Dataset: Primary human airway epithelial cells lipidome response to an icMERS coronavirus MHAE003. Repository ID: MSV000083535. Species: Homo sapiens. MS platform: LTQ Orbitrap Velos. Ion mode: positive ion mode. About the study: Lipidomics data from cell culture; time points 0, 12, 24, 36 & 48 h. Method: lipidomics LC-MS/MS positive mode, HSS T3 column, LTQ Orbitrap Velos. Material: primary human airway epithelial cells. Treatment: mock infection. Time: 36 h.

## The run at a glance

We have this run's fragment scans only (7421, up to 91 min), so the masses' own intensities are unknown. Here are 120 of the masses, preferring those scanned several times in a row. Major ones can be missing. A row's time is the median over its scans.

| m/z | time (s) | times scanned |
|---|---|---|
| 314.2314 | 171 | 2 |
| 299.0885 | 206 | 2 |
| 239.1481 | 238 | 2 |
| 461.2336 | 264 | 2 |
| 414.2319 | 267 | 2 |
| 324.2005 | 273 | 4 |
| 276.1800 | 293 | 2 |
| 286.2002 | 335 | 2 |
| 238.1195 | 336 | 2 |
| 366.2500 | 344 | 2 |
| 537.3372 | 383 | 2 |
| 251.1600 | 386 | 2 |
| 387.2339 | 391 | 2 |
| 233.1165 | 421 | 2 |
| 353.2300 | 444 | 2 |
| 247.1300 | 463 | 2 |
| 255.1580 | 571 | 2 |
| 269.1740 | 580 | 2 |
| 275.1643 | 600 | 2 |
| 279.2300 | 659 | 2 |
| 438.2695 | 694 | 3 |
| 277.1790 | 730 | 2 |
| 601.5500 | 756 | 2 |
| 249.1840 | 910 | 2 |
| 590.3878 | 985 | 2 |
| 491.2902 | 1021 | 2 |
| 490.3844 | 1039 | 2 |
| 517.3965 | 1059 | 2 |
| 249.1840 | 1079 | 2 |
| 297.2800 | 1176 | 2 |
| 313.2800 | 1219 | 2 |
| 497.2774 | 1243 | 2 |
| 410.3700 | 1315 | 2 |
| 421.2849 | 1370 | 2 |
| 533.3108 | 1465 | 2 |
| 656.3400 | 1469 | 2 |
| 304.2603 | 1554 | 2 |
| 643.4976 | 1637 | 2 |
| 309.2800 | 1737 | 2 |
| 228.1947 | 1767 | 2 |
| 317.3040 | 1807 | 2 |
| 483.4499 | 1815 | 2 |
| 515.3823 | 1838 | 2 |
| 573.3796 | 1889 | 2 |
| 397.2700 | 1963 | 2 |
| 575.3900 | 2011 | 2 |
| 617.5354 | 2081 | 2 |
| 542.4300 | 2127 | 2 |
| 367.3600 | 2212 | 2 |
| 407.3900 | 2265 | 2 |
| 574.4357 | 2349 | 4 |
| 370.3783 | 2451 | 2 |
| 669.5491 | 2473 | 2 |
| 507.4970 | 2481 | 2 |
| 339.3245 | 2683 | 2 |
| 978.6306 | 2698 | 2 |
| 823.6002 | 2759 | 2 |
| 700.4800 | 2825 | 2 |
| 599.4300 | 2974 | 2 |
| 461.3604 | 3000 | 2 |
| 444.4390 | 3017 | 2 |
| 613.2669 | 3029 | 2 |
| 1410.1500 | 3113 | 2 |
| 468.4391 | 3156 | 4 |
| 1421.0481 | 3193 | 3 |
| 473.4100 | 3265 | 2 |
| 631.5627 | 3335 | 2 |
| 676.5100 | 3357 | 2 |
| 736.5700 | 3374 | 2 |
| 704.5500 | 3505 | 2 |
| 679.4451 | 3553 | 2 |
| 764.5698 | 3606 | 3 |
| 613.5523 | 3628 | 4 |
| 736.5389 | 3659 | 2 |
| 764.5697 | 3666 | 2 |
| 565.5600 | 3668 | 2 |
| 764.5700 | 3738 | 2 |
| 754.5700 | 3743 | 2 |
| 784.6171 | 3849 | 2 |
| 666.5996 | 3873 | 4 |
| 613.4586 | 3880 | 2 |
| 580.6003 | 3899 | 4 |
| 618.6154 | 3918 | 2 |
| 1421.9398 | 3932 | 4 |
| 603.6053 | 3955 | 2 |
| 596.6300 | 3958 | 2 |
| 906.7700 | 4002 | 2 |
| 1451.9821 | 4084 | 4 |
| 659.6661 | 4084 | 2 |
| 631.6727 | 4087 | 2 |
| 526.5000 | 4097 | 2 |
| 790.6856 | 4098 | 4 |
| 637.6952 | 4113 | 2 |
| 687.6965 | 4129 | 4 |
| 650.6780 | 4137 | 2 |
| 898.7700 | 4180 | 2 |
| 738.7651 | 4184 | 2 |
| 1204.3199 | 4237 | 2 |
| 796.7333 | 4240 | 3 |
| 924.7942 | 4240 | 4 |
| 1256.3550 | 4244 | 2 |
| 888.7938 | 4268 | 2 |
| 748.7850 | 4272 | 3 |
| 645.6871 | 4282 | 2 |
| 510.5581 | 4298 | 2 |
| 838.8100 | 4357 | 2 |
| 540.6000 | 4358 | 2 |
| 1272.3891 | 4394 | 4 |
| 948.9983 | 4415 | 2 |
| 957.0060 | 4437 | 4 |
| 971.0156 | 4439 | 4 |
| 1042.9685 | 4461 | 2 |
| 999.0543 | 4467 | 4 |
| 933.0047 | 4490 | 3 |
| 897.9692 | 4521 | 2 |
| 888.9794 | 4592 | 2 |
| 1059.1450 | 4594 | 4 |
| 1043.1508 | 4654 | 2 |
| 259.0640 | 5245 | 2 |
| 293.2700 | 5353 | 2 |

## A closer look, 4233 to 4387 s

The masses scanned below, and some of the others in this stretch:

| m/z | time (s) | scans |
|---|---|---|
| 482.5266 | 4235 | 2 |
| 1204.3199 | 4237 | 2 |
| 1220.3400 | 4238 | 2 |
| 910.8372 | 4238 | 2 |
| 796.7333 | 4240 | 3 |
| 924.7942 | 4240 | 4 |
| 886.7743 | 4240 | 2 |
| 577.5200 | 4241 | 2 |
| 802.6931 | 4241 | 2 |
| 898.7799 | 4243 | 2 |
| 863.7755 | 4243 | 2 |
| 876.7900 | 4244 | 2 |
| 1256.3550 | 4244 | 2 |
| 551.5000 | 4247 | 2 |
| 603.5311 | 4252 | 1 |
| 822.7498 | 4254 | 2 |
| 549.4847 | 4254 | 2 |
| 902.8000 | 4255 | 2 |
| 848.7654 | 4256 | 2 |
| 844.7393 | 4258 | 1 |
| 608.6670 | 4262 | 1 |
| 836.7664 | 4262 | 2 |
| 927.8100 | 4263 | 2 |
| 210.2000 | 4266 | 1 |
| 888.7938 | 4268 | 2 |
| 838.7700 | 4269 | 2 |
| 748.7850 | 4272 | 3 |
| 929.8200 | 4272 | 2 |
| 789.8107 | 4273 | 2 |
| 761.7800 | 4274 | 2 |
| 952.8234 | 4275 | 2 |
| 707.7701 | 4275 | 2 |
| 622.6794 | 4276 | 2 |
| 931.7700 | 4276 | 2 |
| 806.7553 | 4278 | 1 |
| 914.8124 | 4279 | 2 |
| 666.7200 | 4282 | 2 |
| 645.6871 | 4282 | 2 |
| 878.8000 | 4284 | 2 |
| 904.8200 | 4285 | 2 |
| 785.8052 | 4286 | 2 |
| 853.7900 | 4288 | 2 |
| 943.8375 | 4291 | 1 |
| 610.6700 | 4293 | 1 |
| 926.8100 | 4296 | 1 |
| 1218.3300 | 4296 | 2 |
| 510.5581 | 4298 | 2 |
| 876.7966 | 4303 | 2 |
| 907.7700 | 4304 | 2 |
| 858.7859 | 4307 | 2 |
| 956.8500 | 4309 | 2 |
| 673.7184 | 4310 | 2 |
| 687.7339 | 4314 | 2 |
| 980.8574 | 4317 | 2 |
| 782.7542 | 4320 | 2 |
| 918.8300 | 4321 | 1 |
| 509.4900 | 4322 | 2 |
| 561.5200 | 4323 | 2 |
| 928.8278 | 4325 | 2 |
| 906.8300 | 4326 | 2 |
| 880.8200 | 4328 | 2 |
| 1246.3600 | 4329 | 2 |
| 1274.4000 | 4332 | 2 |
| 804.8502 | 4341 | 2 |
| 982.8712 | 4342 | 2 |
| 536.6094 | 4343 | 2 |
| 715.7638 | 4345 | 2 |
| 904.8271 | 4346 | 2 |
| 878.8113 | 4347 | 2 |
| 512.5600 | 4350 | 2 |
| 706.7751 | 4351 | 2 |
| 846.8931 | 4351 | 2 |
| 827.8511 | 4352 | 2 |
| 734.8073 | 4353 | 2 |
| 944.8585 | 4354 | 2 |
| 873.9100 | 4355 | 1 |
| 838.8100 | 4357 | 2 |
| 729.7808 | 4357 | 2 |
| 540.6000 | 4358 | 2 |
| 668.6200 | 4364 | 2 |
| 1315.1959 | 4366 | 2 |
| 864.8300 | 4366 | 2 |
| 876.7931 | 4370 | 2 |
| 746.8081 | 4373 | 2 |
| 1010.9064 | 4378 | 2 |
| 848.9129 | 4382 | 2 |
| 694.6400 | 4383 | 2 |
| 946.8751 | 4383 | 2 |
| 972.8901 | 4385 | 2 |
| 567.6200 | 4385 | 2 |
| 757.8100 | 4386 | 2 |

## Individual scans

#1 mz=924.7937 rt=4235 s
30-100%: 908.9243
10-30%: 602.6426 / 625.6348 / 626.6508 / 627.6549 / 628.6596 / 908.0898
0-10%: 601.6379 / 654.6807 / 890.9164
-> Ion formula probably C59H106NO6+. This scan alone may not settle the call. Some main peaks are unassigned, so the spectrum may be mixed.

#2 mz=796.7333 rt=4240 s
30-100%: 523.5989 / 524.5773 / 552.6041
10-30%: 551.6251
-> Ion formula probably C49H98NO6+.
Fragment ions: 552.6041 C37H78NO+ | 524.5773 C35H74NO+

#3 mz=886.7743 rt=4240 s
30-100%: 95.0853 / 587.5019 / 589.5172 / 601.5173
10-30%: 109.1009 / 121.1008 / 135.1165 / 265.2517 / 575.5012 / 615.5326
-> Ion formula probably C56H104NO6+.
Fragment ions: 615.5326 C40H71O4+ | 601.5173 C39H69O4+ | 589.5172 C38H69O4+ | 587.5019 C38H67O4+ | 575.5012 C37H67O4+ | 265.2517 C18H33O+ | 135.1165 C10H15+ | 121.1008 C9H13+ | 109.1009 C8H13+ | 95.0853 C7H11+

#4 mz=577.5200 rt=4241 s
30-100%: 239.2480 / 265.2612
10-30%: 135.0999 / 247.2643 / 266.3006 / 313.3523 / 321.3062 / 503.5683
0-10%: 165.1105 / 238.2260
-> The ion is C37H69O4+. This scan alone may not settle the call.

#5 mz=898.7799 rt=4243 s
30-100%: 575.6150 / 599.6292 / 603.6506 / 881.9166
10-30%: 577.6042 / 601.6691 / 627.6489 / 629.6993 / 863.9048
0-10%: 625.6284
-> Ion formula probably C57H104NO6+.

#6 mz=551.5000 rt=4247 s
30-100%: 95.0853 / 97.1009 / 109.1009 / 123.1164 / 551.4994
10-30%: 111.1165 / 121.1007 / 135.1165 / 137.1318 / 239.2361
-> The ion is C35H67O4+. Likely class: Glycerolipids. This scan alone may not settle the call.
Fragment ions: 551.4994 precursor | 239.2361 C16H31O+ | 137.1318 C10H17+ | 135.1165 C10H15+ | 123.1164 C9H15+ | 121.1007 C9H13+ | 111.1165 C8H15+ | 109.1009 C8H13+ | 97.1009 C7H13+ | 95.0853 C7H11+

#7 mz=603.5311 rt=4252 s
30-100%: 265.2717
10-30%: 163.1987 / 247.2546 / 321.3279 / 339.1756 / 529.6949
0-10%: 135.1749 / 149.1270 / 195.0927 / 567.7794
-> Ion formula probably C39H71O4+.

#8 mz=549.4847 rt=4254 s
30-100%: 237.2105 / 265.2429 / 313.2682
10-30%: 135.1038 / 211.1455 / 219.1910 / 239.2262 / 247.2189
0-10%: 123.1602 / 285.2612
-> The ion is C35H65O4+. This scan alone may not settle the call. Some main peaks are unassigned, so the spectrum may be mixed.

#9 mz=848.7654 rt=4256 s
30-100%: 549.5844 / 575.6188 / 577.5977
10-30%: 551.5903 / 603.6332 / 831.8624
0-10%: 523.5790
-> Ion formula probably C53H102NO6+.

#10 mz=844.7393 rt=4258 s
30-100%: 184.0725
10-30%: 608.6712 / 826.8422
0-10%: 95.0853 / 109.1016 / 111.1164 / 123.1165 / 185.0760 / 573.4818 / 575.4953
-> Small ions: 123.1165 C9H15+, 109.1016 C8H13+, 95.0853 C7H11+.

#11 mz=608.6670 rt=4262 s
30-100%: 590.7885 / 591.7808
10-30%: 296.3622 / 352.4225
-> Likely inorganic or metal-containing ion. This scan alone may not settle the call.

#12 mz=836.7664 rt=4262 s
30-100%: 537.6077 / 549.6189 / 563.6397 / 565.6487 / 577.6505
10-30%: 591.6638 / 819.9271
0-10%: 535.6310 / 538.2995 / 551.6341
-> The ion is C52H102NO6+. This scan alone may not settle the call.

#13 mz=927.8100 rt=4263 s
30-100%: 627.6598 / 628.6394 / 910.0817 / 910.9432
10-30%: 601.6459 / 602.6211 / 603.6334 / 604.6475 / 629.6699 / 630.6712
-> Ion formula probably C59H108NO6+. The selected precursor is its M+1 isotope peak.

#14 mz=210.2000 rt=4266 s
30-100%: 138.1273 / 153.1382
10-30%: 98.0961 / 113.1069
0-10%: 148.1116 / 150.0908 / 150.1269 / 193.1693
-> Not annotated.

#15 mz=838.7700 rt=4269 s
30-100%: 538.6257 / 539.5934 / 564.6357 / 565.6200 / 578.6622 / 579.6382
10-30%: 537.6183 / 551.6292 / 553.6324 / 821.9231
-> Ion formula probably C52H102NO6+. The selected precursor is its M+2 isotope peak.

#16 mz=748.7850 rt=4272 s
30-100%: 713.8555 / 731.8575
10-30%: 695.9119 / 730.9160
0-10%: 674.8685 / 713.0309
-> Ion formula probably C50H102NO2+. This scan alone may not settle the call. Some main peaks are unassigned, so the spectrum may be mixed.

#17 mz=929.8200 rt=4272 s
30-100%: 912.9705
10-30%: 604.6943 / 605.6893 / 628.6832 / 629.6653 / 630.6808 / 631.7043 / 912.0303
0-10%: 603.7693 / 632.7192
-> Ion formula probably C58H109N2O6+. Another ion of the same compound would help confirm this.

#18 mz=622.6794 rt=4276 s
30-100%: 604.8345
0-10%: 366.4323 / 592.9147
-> Ion formula probably C42H88NO+. This scan alone may not settle the call.

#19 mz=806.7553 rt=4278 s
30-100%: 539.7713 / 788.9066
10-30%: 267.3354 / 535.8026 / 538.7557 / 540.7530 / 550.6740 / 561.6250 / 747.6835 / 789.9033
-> Ion formula probably C51H100NO5+.

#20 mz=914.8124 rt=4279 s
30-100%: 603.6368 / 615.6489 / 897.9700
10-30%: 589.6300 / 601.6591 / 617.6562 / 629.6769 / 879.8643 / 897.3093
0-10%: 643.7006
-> Ion formula probably C58H108NO6+.

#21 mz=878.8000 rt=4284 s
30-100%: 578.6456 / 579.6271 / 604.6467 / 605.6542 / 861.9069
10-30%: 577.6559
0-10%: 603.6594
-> Ion formula probably C55H106NO6+. The selected precursor is its M+2 isotope peak.

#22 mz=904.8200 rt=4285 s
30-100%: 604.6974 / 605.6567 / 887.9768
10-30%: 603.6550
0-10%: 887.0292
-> Ion formula probably C57H108NO6+. The selected precursor is its M+2 isotope peak.

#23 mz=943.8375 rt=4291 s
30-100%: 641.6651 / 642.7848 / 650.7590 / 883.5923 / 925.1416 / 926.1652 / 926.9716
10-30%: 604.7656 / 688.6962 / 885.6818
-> Ion formula probably C59H111N2O6+. Another ion of the same compound would help confirm this.

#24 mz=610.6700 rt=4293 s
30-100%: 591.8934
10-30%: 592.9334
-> Likely inorganic or metal-containing ion.

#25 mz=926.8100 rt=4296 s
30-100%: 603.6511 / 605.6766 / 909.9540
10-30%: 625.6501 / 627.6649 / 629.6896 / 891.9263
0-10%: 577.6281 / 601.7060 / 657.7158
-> Ion formula probably C59H108NO6+.

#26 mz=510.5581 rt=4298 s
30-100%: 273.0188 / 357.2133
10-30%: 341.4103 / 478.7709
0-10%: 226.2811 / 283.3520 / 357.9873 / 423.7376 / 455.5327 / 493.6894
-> Ion formula probably C34H72NO+.

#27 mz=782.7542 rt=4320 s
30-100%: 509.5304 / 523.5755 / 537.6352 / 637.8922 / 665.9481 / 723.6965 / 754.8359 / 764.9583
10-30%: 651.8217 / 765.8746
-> Ion formula probably C49H100NO5+.

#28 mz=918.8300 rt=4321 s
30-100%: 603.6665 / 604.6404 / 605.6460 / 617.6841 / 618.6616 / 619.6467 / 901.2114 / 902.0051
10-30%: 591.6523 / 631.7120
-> Ion formula probably C58H110NO6+. The selected precursor is its M+2 isotope peak.

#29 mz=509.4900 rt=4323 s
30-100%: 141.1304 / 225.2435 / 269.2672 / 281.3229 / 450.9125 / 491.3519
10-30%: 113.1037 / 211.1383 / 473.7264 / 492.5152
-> Ion formula probably C33H65O3+. This scan alone may not settle the call.

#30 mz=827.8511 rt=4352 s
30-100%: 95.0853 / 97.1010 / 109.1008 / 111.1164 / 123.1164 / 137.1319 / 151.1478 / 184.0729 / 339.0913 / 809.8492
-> Small ions: 151.1478 C11H19+, 137.1319 C10H17+, 123.1164 C9H15+, 111.1164 C8H15+, 109.1008 C8H13+, 97.1010 C7H13+, 95.0853 C7H11+.

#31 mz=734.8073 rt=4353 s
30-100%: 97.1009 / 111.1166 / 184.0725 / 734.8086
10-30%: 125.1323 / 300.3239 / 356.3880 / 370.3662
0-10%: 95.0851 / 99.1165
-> Small ions: 125.1323 C9H17+, 111.1166 C8H15+, 99.1165 C7H15+, 97.1009 C7H13+, 95.0851 C7H11+.

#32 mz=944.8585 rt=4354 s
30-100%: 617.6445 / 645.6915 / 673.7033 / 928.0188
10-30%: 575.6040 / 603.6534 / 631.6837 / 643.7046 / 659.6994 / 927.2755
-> Ion formula probably C60H114NO6+.

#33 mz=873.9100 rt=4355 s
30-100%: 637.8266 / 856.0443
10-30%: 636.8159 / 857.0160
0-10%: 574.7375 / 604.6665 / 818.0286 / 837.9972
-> Ion formula probably C58H117N2O2+. Another ion of the same compound would help confirm this.

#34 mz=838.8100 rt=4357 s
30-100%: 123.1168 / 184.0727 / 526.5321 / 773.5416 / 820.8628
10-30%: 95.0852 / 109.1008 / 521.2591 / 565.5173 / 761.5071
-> Small ions: 123.1168 C9H15+, 109.1008 C8H13+, 95.0852 C7H11+.

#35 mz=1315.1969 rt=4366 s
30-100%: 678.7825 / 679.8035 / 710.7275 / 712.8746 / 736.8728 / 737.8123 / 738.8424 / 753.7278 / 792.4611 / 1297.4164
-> Ion formula probably C90H156NO4+. Another ion of the same compound would help confirm this. Some main peaks are unassigned, so the spectrum may be mixed.

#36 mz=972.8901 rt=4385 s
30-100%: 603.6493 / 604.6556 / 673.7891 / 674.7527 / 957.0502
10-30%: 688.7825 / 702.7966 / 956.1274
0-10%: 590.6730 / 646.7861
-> Ion formula probably C62H118NO6+.

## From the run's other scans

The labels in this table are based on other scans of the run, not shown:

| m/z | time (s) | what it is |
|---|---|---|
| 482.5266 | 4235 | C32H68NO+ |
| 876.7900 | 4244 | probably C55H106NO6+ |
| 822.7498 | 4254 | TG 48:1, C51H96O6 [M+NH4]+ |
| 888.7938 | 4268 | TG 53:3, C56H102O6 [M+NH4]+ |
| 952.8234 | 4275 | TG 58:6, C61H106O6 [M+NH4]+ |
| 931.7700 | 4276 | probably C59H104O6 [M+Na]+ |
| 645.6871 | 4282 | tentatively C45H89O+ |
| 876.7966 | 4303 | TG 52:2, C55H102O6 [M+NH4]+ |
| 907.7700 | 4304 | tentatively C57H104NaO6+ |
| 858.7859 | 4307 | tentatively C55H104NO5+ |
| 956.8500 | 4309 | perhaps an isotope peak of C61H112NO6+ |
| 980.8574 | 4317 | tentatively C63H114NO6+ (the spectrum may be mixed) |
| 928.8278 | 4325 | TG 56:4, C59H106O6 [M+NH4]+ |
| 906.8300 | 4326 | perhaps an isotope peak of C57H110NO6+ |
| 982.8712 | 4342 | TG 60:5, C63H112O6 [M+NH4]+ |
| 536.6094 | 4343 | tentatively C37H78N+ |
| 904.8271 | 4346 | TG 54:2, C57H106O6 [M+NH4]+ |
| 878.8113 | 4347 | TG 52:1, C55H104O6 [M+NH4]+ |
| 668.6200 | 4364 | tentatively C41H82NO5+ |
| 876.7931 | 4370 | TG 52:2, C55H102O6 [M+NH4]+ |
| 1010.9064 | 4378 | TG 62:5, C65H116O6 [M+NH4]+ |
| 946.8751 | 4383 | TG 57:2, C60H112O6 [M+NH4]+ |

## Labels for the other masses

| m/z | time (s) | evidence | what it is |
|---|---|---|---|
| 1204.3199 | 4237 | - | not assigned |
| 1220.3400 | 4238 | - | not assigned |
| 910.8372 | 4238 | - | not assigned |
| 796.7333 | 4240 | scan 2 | tentatively C49H98NO6+ |
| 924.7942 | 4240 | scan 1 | tentatively C59H106NO6+ (the spectrum may be mixed) |
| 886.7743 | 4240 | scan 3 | tentatively C56H104NO6+ |
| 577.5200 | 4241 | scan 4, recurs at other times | probably C37H69O4+ (perhaps background, or a peak's tail) |
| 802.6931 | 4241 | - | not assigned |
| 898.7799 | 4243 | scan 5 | tentatively C57H104NO6+ |
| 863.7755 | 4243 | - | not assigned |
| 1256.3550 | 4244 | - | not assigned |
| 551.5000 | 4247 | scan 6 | probably C35H67O4+ |
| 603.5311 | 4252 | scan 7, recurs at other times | tentatively C39H71O4+ (perhaps background, or a peak's tail) |
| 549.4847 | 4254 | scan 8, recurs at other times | probably C35H65O4+ (the spectrum may be mixed) (perhaps background, or a peak's tail) |
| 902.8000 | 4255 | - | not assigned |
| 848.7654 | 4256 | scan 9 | tentatively C53H102NO6+ |
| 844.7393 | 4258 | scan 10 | not assigned |
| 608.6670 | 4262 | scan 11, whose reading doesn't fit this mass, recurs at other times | not assigned (perhaps background, or a peak's tail) |
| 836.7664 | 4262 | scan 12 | probably C52H102NO6+ |
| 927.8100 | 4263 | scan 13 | perhaps an isotope peak of C59H108NO6+ |
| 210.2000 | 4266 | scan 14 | not assigned |
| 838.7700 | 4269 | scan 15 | perhaps an isotope peak of C52H102NO6+ |
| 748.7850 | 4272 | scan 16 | tentatively C50H102NO2+ (the spectrum may be mixed) |
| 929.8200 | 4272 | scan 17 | tentatively C58H109N2O6+ |
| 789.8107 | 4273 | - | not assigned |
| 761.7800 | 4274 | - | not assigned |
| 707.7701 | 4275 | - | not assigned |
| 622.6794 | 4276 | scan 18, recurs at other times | tentatively C42H88NO+ (perhaps background, or a peak's tail) |
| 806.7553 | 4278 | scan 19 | tentatively C51H100NO5+ |
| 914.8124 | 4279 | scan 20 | tentatively C58H108NO6+ |
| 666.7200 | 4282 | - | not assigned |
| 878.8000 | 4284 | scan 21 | perhaps an isotope peak of C55H106NO6+ |
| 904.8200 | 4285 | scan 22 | perhaps an isotope peak of C57H108NO6+ |
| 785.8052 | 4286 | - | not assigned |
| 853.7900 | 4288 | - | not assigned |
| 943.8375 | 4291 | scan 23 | tentatively C59H111N2O6+ |
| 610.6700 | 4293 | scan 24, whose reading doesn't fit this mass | not assigned |
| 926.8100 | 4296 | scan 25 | tentatively C59H108NO6+ |
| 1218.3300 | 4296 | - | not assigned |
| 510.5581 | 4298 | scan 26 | tentatively C34H72NO+ |
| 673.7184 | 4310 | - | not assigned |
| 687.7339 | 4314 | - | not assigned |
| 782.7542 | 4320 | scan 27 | tentatively C49H100NO5+ |
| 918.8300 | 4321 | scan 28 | perhaps an isotope peak of C58H110NO6+ |
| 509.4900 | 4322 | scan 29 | tentatively C33H65O3+ |
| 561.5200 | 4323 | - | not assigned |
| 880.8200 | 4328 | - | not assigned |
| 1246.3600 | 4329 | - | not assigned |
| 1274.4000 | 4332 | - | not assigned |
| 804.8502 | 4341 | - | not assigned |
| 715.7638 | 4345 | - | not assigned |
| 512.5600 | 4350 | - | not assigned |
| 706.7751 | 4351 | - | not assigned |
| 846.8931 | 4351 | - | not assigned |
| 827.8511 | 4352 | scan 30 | not assigned |
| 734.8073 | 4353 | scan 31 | not assigned |
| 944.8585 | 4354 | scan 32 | tentatively C60H114NO6+ |
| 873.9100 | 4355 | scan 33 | tentatively C58H117N2O2+ |
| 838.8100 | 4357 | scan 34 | not assigned |
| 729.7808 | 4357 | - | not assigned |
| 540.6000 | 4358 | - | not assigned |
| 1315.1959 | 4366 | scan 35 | tentatively C90H156NO4+ (the spectrum may be mixed) |
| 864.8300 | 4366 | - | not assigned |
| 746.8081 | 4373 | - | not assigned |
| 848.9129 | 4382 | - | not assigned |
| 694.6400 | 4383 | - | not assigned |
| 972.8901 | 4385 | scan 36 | tentatively C62H118NO6+ |
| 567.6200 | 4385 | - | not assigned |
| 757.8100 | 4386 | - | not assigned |